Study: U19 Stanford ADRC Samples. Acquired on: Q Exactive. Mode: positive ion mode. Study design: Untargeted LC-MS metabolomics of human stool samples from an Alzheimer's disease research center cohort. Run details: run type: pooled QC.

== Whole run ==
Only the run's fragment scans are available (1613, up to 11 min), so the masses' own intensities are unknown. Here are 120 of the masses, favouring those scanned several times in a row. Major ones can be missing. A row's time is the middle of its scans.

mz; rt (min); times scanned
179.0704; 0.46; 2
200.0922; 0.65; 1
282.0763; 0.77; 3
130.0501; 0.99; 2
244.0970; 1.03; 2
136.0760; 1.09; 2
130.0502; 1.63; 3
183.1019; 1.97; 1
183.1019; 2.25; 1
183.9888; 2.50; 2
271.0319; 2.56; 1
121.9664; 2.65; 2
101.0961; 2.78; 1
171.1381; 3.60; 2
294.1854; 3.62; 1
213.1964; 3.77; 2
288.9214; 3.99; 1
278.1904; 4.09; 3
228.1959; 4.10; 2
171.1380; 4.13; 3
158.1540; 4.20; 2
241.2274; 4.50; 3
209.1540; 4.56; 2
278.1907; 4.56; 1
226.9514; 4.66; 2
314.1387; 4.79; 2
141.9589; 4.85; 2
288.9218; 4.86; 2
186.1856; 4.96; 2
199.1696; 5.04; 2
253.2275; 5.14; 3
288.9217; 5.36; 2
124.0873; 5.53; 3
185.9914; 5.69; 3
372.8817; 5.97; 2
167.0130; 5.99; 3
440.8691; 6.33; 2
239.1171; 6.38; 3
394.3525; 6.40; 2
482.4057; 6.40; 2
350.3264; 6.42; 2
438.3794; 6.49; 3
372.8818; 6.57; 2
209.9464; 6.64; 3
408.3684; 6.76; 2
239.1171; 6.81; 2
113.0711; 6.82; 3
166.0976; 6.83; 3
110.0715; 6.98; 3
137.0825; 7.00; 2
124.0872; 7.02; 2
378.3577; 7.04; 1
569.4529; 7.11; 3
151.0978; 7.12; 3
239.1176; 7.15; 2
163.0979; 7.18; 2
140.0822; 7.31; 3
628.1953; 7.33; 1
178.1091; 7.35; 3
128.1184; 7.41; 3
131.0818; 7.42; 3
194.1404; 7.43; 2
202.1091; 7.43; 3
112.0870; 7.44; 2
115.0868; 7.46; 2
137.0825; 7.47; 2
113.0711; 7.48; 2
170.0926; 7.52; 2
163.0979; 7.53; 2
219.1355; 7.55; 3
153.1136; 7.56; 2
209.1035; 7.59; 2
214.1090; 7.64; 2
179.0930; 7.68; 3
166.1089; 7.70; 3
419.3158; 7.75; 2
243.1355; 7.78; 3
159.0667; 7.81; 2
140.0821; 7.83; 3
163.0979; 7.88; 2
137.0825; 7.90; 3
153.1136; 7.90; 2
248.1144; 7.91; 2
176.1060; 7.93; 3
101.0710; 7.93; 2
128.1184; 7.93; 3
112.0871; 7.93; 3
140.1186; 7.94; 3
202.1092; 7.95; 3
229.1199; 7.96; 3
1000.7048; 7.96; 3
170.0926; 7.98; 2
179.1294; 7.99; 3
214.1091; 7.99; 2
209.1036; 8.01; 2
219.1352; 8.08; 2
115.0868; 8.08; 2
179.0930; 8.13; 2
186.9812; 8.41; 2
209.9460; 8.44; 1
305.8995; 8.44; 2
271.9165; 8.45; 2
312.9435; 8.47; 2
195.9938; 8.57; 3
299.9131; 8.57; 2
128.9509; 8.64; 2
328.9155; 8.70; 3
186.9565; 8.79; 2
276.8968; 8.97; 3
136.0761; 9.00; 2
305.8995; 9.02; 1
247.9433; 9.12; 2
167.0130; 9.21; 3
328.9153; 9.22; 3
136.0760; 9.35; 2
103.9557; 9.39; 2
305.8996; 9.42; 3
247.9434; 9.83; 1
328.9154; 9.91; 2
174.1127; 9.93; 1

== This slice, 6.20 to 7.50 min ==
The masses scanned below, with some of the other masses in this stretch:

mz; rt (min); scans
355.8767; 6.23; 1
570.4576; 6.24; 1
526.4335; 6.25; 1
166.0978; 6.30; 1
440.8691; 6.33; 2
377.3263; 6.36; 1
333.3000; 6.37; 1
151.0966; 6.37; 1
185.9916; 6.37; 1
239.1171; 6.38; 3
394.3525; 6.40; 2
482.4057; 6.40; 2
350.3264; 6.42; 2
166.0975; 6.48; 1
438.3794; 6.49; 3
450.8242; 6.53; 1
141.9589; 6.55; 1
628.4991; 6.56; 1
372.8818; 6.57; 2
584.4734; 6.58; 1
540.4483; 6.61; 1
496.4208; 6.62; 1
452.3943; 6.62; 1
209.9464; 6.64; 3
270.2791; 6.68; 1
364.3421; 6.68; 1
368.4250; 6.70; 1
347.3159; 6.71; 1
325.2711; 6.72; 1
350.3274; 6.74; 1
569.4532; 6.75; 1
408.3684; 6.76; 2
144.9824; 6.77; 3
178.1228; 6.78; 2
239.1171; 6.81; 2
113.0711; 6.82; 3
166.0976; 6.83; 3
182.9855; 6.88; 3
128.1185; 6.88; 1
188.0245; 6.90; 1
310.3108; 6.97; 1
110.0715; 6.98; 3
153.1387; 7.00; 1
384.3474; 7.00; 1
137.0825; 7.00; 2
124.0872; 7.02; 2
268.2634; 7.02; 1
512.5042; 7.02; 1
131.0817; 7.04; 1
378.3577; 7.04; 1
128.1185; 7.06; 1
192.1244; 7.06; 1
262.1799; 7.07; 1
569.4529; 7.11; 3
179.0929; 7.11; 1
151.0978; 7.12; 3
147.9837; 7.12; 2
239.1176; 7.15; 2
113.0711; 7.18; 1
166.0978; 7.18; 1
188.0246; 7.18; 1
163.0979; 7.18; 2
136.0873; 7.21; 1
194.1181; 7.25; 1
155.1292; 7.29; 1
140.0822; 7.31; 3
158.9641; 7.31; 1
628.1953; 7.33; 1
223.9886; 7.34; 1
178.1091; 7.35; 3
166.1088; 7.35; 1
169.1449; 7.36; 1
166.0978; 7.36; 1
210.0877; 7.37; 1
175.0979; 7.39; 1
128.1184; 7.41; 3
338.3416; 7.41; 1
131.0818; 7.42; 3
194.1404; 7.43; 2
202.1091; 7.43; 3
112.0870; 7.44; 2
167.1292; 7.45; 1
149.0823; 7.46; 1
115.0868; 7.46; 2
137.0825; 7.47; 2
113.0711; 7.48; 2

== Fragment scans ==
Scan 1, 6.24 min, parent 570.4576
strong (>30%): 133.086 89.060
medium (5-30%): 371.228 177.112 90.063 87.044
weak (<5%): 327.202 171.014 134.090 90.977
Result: Ion C29H64NO9+, likely [M+NH4]+ of C29H60O9; structure open. (p = 0.96). Class: Organooxygen compounds.
Candidates for C29H60O9 [M+NH4]+, with the chance of each: CCCCCCCCCCCC(C)OCCOCCOCCOCCOCCOCCOCCOCCO (26%); CCCCCCCCCCCCCOCCOCCOCCOCCOCCOCCOCCOCCO (14%); CCCCCCCCCCC(CC)OCCOCCOCCOCCOCCOCCOCCOCCO (in silico) (4%); CCCCCCC(CCCCCC)OCCOCCOCCOCCOCCOCCOCCOCCO (in silico) (3%); not listed (53%)
Assigned peaks: 371.228 C16H35O9+; 177.112 C8H17O4+; 133.086 C6H13O3+; 89.060 C4H9O2+; 87.044 C4H7O2+

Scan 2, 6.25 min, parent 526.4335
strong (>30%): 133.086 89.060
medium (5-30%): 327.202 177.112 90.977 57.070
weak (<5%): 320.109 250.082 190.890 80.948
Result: Ion C27H60NO8+, likely [M+NH4]+ of C27H56O8; structure open. (p = 0.95).
Candidates for C27H56O8 [M+NH4]+, with the chance of each: CCCCCCCCCCCCCOCCOCCOCCOCCOCCOCCOCCO (19%); CCCCCCCCCCCC(C)OCCOCCOCCOCCOCCOCCOCCO (in silico) (10%); not listed (71%)
Assigned peaks: 327.202 C14H31O8+; 57.070 C4H9+

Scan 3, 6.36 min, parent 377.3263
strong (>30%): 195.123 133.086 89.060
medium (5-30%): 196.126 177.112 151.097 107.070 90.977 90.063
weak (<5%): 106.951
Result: Ion C21H45O5+, likely [M+H]+ of C21H44O5; structure open. (p = 0.99).
Candidates for C21H44O5 [M+H]+, with the chance of each: 2-[2-[2-(2-tridecoxyethoxy)ethoxy]ethoxy]ethanol, CCCCCCCCCCCCCOCCOCCOCCOCCO (46%); 2-[2-[2-[2-(11-methyldodecoxy)ethoxy]ethoxy]ethoxy]ethanol, CC(C)CCCCCCCCCCOCCOCCOCCOCCO (3%); not listed (51%)
Assigned peaks: 195.123 C8H19O5+; 151.097 C6H15O4+; 107.070 C4H11O3+

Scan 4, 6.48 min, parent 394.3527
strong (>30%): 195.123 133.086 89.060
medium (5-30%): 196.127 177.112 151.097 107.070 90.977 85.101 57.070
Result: Elutes with scan 3, and together they fit one molecule, C21H44O5, as [M+H]+ there and [M+NH4]+ here. So this ion is probably C21H48NO5+.
Candidates for C21H44O5 [M+NH4]+, with the chance of each: 2-[2-[2-(2-tridecoxyethoxy)ethoxy]ethoxy]ethanol, CCCCCCCCCCCCCOCCOCCOCCOCCO (13%); 2-[2-[2-(2-tridecan-7-yloxyethoxy)ethoxy]ethoxy]ethanol, CCCCCCC(CCCCCC)OCCOCCOCCOCCO (6%); CCCCCCCCCCCC(C)OCCOCCOCCOCCO (in silico) (4%); not listed (77%)
Assigned peaks: 195.123 C8H19O5+; 151.097 C6H15O4+; 107.070 C4H11O3+; 85.101 C6H13+; 57.070 C4H9+

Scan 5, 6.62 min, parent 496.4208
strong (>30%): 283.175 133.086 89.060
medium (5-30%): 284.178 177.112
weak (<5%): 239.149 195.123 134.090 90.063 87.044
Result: Ion C26H58NO7+, likely [M+NH4]+ of C26H54O7; structure open. (p = 0.92).
Assigned peaks: 283.175 C12H27O7+

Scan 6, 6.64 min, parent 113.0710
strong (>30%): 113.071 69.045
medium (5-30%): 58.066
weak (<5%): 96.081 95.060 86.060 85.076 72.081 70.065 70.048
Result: Ion C5H9N2O+, likely [M+H]+ of C5H8N2O; structure open. (p = 0.83).
Candidates for C5H8N2O [M+H]+, with the chance of each: OCCn1ccnc1 (25%); not listed (75%)
Assigned peaks: 113.071 C5H9N2O+ precursor; 95.060 C5H7N2+; 86.060 C4H8NO+; 85.076 C4H9N2+; 70.065 C4H8N+; 69.045 C3H5N2+; 58.066 C3H8N+

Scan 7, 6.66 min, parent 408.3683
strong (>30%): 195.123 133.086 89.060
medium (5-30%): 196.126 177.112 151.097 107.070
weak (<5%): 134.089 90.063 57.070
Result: [M+NH4]+ of C22H46O5; a weak lead is 2-[2-[2-(2-tetradecoxyethoxy)ethoxy]ethoxy]ethanol, CCCCCCCCCCCCCCOCCOCCOCCOCCO or something close to it. (p = 0.64). Class: Organooxygen compounds.
Assigned peaks: 195.123 C8H19O5+; 151.097 C6H15O4+; 107.070 C4H11O3+

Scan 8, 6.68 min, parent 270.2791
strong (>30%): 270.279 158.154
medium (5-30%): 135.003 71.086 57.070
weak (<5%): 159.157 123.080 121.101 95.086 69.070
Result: Ion C17H36NO+, likely [M+H]+ of C17H35NO; structure open. (p = 0.95).
Candidates for C17H35NO [M+H]+, with the chance of each: N,N-bis(2-ethylhexyl)formamide, CCCCC(CC)CN(C=O)CC(CC)CCCC (24%); N-octylnonanamide, CCCCCCCCNC(=O)CCCCCCCC (6%); N,N-dioctylformamide, CCCCCCCCN(C=O)CCCCCCCC (4%); not listed (66%)
Assigned peaks: 270.279 C17H36NO+ precursor; 158.154 C9H20NO+; 121.101 C9H13+; 95.086 C7H11+; 71.086 C5H11+; 69.070 C5H9+; 57.070 C4H9+

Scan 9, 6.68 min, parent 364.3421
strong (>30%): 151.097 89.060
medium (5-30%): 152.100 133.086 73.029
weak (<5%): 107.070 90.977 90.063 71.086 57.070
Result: [M+NH4]+ of C20H42O4; a weak lead is 2-[2-(2-tetradecoxyethoxy)ethoxy]ethanol, CCCCCCCCCCCCCCOCCOCCOCCO or something close to it. (p = 0.59).
Assigned peaks: 151.097 C6H15O4+; 73.029 C3H5O2+

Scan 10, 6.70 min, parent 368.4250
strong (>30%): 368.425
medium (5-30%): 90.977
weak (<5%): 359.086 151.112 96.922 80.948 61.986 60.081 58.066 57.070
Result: Tentative composition C25H54N+.

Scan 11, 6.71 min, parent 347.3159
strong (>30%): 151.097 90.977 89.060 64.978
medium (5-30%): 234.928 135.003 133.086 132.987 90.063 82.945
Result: Comes out with scan 9, and the two masses fit one molecule, C20H42O4, as [M+NH4]+ there and [M+H]+ here. Likely 2-[2-(2-tetradecoxyethoxy)ethoxy]ethanol, CCCCCCCCCCCCCCOCCOCCOCCO or a close isomer (C20H42O4, [M+H]+). (p = 0.71).
Assigned peaks: 151.097 C6H15O4+

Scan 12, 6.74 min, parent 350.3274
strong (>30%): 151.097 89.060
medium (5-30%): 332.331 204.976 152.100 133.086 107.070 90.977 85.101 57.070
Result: Ion C19H44NO4+, likely [M+NH4]+ of C19H40O4; structure open. (p = 0.93). Class: Organooxygen compounds.
Candidates for C19H40O4 [M+NH4]+, with the chance of each: 2-[2-(2-tridecoxyethoxy)ethoxy]ethanol, CCCCCCCCCCCCCOCCOCCOCCO (50%); 2-[2-(2-tridecan-2-yloxyethoxy)ethoxy]ethanol, CCCCCCCCCCCC(C)OCCOCCOCCO (9%); not listed (41%)
Assigned peaks: 151.097 C6H15O4+; 107.070 C4H11O3+; 85.101 C6H13+; 57.070 C4H9+

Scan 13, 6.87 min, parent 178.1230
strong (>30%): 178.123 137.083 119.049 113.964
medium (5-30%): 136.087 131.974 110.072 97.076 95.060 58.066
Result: Tentative composition C11H16NO+.

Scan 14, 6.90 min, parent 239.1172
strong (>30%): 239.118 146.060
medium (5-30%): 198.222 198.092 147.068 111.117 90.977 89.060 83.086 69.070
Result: Tentative composition C15H15N2O+. The call may need more than this one scan.

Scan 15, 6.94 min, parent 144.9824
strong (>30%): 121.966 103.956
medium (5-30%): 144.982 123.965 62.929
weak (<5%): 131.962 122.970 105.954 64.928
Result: Reads as inorganic or metal-containing ion. (p = 0.80)

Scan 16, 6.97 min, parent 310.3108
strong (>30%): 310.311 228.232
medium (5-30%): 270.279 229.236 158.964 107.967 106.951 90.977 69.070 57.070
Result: [M+H]+ of C20H39NO; a weak lead is N-cyclohexyltetradecanamide, CCCCCCCCCCCCCC(=O)NC1CCCCC1 or something close to it. (p = 0.57).
Assigned peaks: 310.311 C20H40NO+ precursor; 270.279 C17H36NO+; 228.232 C14H30NO+; 69.070 C5H9+; 57.070 C4H9+

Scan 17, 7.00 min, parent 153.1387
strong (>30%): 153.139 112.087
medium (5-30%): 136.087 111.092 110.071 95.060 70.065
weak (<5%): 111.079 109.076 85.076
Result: The ion is C9H17N2+.

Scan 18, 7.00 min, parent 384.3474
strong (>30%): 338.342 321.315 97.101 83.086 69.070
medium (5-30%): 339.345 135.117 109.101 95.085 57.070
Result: Ion C23H46NO3+, likely [M+H]+ of C23H45NO3; structure open. (p = 0.97).
Assigned peaks: 338.342 C22H44NO+; 321.315 C22H41O+; 135.117 C10H15+; 109.101 C8H13+; 97.101 C7H13+; 95.085 C7H11+; 83.086 C6H11+; 69.070 C5H9+; 57.070 C4H9+

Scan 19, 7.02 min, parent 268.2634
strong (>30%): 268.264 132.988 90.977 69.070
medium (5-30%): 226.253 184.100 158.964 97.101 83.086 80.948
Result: Tentative composition C17H34NO+.

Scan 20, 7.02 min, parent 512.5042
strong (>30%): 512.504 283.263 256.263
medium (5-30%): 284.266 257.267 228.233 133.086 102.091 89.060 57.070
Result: The ion is C32H66NO3+. This scan alone may not settle the call. (p = 0.92).
Assigned peaks: 512.504 C32H66NO3+ precursor; 283.263 C18H35O2+; 256.263 C16H34NO+; 228.233 C14H30NO+; 102.091 C5H12NO+; 57.070 C4H9+

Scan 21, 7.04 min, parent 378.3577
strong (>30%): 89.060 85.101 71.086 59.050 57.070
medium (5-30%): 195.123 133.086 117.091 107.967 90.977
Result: Ion C21H48NO4+, likely [M+NH4]+ of C21H44O4; structure open. (p = 0.78).
Candidates for C21H44O4 [M+NH4]+, with the chance of each: 1-[1-(1-dodecoxypropan-2-yloxy)propan-2-yloxy]propan-2-ol, CCCCCCCCCCCCOCC(C)OCC(C)OCC(C)O (28%); 2-[2-(2-pentadecoxyethoxy)ethoxy]ethanol, CCCCCCCCCCCCCCCOCCOCCOCCO (8%); not listed (64%)
Assigned peaks: 117.091 C6H13O2+; 85.101 C6H13+; 71.086 C5H11+; 59.050 C3H7O+; 57.070 C4H9+

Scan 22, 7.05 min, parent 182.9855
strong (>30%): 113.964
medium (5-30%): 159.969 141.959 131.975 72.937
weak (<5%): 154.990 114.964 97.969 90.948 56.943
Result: Reads as inorganic or metal-containing ion. (p = 0.80)

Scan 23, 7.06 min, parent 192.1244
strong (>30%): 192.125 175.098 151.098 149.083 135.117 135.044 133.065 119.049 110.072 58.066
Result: Tentative composition C9H14N5+. This scan alone may not settle the call. (p = 0.86).
Assigned peaks: 192.125 C9H14N5+ precursor; 175.098 C9H11N4+; 151.098 C7H11N4+; 149.083 C7H9N4+; 110.072 C5H8N3+; 58.066 C3H8N+

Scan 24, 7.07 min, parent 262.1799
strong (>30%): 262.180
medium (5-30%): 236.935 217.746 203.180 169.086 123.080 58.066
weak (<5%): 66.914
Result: Tentative composition C16H24NO2+. (p = 0.84).
Candidates for C16H25NO3 [M+H-H2O]+, with the chance of each: Axomadol, COc1cccc(C2(O)CC(O)CCC2CN(C)C)c1 (27%); not listed (73%)
Assigned peaks: 262.180 C16H24NO2+ precursor; 203.180 C15H23+; 123.080 C8H11O+; 58.066 C3H8N+

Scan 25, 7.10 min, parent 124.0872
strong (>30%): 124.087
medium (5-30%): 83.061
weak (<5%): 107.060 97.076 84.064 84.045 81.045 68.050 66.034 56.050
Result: The ion is C6H10N3+. (p = 1.00).
Assigned peaks: 124.087 C6H10N3+ precursor; 107.060 C6H7N2+; 83.061 C4H7N2+; 81.045 C4H5N2+; 66.034 C4H4N+; 56.050 C3H6N+

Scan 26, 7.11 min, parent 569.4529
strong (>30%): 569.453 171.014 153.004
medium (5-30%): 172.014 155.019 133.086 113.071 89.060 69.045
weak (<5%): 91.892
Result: Low-mass fragments fit 133.086 C6H13O3+, 113.071 C5H9N2O+, 89.060 C4H9O2+, 69.045 C3H5N2+.

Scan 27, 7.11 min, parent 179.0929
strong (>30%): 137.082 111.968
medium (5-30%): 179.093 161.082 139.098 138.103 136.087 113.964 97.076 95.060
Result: Ion C8H11N4O+, likely [M+H]+ of C8H10N4O; structure open. (p = 0.80).
Assigned peaks: 179.093 C8H11N4O+ precursor; 161.082 C8H9N4+; 137.082 C6H9N4+; 136.087 C7H10N3+; 97.076 C5H9N2+; 95.060 C5H7N2+

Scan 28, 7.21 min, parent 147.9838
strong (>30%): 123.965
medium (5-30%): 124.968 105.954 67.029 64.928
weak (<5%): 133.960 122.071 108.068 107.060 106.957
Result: Reads as inorganic or metal-containing ion. (p = 0.80)

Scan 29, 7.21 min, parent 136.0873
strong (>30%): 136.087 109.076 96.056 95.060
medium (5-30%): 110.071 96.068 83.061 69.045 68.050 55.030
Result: The ion is C7H10N3+. (p = 0.94).
Assigned peaks: 136.087 C7H10N3+ precursor; 110.071 C5H8N3+; 109.076 C6H9N2+; 96.056 C4H6N3+; 95.060 C5H7N2+; 83.061 C4H7N2+; 69.045 C3H5N2+; 68.050 C4H6N+; 55.030 C2H3N2+

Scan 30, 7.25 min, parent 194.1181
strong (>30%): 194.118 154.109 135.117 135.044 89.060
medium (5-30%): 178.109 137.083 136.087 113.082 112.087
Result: Tentative composition C11H16NO2+. The call may need more than this one scan.

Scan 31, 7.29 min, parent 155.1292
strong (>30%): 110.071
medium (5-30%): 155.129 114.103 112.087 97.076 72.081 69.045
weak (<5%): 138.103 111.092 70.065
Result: The ion is C7H15N4+. (p = 1.00).
Assigned peaks: 155.129 C7H15N4+ precursor; 114.103 C5H12N3+; 112.087 C5H10N3+; 111.092 C6H11N2+; 110.071 C5H8N3+; 97.076 C5H9N2+; 72.081 C4H10N+; 69.045 C3H5N2+

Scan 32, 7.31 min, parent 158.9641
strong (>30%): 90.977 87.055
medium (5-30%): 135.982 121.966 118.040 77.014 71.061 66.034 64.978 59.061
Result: Unassigned.

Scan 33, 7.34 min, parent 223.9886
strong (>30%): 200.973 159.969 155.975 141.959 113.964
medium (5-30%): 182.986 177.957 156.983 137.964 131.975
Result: Reads as inorganic or metal-containing ion. (p = 0.80)

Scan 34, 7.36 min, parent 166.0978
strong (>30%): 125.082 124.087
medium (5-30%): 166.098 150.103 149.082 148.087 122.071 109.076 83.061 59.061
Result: The ion is C8H12N3O+. This scan alone may not settle the call.

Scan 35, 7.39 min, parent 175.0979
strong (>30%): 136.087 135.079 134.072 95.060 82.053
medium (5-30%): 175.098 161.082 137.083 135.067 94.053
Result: The ion is C9H11N4+. (p = 0.94).
Assigned peaks: 175.098 C9H11N4+ precursor; 161.082 C8H9N4+; 137.083 C6H9N4+; 136.087 C7H10N3+; 135.079 C7H9N3+•; 135.067 C6H7N4+; 134.072 C7H8N3+; 95.060 C5H7N2+; 94.053 C5H6N2+•

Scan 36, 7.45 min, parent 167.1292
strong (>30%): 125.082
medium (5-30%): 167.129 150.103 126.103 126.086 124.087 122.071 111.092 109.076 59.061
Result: The ion is C8H15N4+. (p = 1.00).
Assigned peaks: 167.129 C8H15N4+ precursor; 150.103 C8H12N3+; 126.103 C6H12N3+; 125.082 C5H9N4+; 124.087 C6H10N3+; 122.071 C6H8N3+; 111.092 C6H11N2+; 109.076 C6H9N2+; 59.061 C2H7N2+

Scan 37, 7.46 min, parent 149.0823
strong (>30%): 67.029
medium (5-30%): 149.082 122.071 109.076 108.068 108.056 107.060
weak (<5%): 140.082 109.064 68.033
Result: The ion is C7H9N4+. (p = 1.00).
Assigned peaks: 149.082 C7H9N4+ precursor; 122.071 C6H8N3+; 109.076 C6H9N2+; 108.056 C5H6N3+; 107.060 C6H7N2+; 67.029 C3H3N2+

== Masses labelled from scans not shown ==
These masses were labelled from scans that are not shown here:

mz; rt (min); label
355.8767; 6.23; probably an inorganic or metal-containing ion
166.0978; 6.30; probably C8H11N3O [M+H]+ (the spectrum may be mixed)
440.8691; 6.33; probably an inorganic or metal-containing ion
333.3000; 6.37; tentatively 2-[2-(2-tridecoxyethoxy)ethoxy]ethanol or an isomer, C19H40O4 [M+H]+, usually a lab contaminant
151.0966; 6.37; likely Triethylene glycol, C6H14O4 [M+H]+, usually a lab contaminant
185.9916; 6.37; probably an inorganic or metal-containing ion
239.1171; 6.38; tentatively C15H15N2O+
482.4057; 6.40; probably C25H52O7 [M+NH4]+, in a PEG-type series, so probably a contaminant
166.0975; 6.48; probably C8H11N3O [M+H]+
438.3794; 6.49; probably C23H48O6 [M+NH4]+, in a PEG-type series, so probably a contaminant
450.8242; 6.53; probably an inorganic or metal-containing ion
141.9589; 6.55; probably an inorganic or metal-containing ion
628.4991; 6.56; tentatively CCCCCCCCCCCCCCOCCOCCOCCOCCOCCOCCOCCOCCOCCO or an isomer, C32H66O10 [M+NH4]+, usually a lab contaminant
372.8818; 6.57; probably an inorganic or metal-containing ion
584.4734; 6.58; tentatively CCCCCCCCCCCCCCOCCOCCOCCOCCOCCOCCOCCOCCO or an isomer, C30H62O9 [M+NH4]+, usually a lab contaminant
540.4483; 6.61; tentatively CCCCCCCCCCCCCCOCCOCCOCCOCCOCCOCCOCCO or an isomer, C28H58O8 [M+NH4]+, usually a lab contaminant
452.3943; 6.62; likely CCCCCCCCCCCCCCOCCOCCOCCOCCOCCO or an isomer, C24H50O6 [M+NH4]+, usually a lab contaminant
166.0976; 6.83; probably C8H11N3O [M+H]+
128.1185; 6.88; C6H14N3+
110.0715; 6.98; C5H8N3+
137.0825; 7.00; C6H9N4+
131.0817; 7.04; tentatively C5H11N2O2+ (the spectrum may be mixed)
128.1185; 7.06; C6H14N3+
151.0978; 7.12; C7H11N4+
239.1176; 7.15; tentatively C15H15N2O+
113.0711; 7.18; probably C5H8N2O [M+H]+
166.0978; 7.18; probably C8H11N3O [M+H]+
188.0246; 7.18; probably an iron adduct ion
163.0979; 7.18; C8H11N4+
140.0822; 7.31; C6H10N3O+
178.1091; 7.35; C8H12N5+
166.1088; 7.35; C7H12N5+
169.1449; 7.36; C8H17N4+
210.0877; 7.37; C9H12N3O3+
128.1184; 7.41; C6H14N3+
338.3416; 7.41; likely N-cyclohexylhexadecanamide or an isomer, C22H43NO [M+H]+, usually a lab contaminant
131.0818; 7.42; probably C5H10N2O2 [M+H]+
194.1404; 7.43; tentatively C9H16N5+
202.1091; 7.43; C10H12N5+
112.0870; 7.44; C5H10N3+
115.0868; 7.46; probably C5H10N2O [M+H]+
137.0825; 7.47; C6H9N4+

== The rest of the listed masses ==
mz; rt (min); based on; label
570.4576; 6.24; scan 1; probably C29H60O9 [M+NH4]+
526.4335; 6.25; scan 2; probably C27H56O8 [M+NH4]+, in a PEG-type series, so probably a contaminant
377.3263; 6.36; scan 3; probably C21H44O5 [M+H]+
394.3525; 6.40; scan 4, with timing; probably [M+NH4]+ of the molecule that gives 377.3263 (C21H44O5)
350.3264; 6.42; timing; probably [M+NH4]+ of the molecule that gives 333.3000 (tentatively 2-[2-(2-tridecoxyethoxy)ethoxy]ethanol or an isomer), usually a lab contaminant
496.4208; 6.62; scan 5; probably C26H54O7 [M+NH4]+, in a PEG-type series, so probably a contaminant
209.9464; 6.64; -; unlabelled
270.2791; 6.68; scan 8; probably C17H35NO [M+H]+
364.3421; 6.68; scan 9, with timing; probably [M+NH4]+ of the molecule that gives 347.3159 (likely 2-[2-(2-tetradecoxyethoxy)ethoxy]ethanol or an isomer), usually a lab contaminant
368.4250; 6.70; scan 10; tentatively C25H54N+
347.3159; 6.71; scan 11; likely 2-[2-(2-tetradecoxyethoxy)ethoxy]ethanol or an isomer, C20H42O4 [M+H]+, usually a lab contaminant
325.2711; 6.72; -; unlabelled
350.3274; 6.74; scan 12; probably C19H40O4 [M+NH4]+, in a PEG-type series, so probably a contaminant
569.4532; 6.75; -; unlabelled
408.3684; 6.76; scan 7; tentatively 2-[2-[2-(2-tetradecoxyethoxy)ethoxy]ethoxy]ethanol or an isomer, C22H46O5 [M+NH4]+, usually a lab contaminant
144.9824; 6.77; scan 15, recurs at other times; probably an inorganic or metal-containing ion (perhaps background, or a peak's tail)
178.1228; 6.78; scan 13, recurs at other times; tentatively C11H16NO+ (perhaps background, or a peak's tail)
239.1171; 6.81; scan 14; tentatively C15H15N2O+
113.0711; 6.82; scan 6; probably C5H8N2O [M+H]+
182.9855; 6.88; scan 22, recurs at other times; probably an inorganic or metal-containing ion (perhaps background, or a peak's tail)
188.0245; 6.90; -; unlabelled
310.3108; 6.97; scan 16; tentatively N-cyclohexyltetradecanamide or an isomer, C20H39NO [M+H]+, usually a lab contaminant
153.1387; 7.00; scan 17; probably C9H17N2+
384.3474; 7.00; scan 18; probably C23H45NO3 [M+H]+
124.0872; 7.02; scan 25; C6H10N3+
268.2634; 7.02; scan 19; tentatively C17H34NO+
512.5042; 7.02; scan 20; probably C32H66NO3+
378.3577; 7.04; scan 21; probably C21H44O4 [M+NH4]+
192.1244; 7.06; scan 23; tentatively C9H14N5+
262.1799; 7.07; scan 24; tentatively C16H24NO2+
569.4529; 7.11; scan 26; unlabelled
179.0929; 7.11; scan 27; probably C8H10N4O [M+H]+
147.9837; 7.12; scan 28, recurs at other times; probably an inorganic or metal-containing ion (perhaps background, or a peak's tail)
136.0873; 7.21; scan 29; C7H10N3+
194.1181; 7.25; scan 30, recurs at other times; tentatively C11H16NO2+ (perhaps background, or a peak's tail)
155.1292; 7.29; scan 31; C7H15N4+
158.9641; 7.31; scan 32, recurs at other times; unlabelled (perhaps background, or a peak's tail)
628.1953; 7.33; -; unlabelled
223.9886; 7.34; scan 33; probably an inorganic or metal-containing ion
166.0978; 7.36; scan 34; probably C8H12N3O+
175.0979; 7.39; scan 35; C9H11N4+
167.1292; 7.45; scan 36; C8H15N4+
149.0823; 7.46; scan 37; C7H9N4+
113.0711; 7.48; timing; probably [M+H-H2O]+ of the molecule that gives 131.0818 (C5H10N2O2)

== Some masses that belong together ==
- At 6.36 min, 2 masses probably come from one molecule, C21H44O5: 377.3263 [M+H]+ and 394.3525 [M+NH4]+.
- At 6.37 min, 2 masses probably come from one molecule, tentatively 2-[2-(2-tridecoxyethoxy)ethoxy]ethanol or an isomer (C19H40O4), usually a lab contaminant: 333.3000 [M+H]+ and 350.3264 [M+NH4]+.
- At 6.71 min, 2 masses probably come from one molecule, likely 2-[2-(2-tetradecoxyethoxy)ethoxy]ethanol or an isomer (C20H42O4), usually a lab contaminant: 347.3159 [M+H]+ and 364.3421 [M+NH4]+.
- At 7.42 min, 2 masses probably come from one molecule, C5H10N2O2: 131.0818 [M+H]+ and 113.0711 [M+H-H2O]+.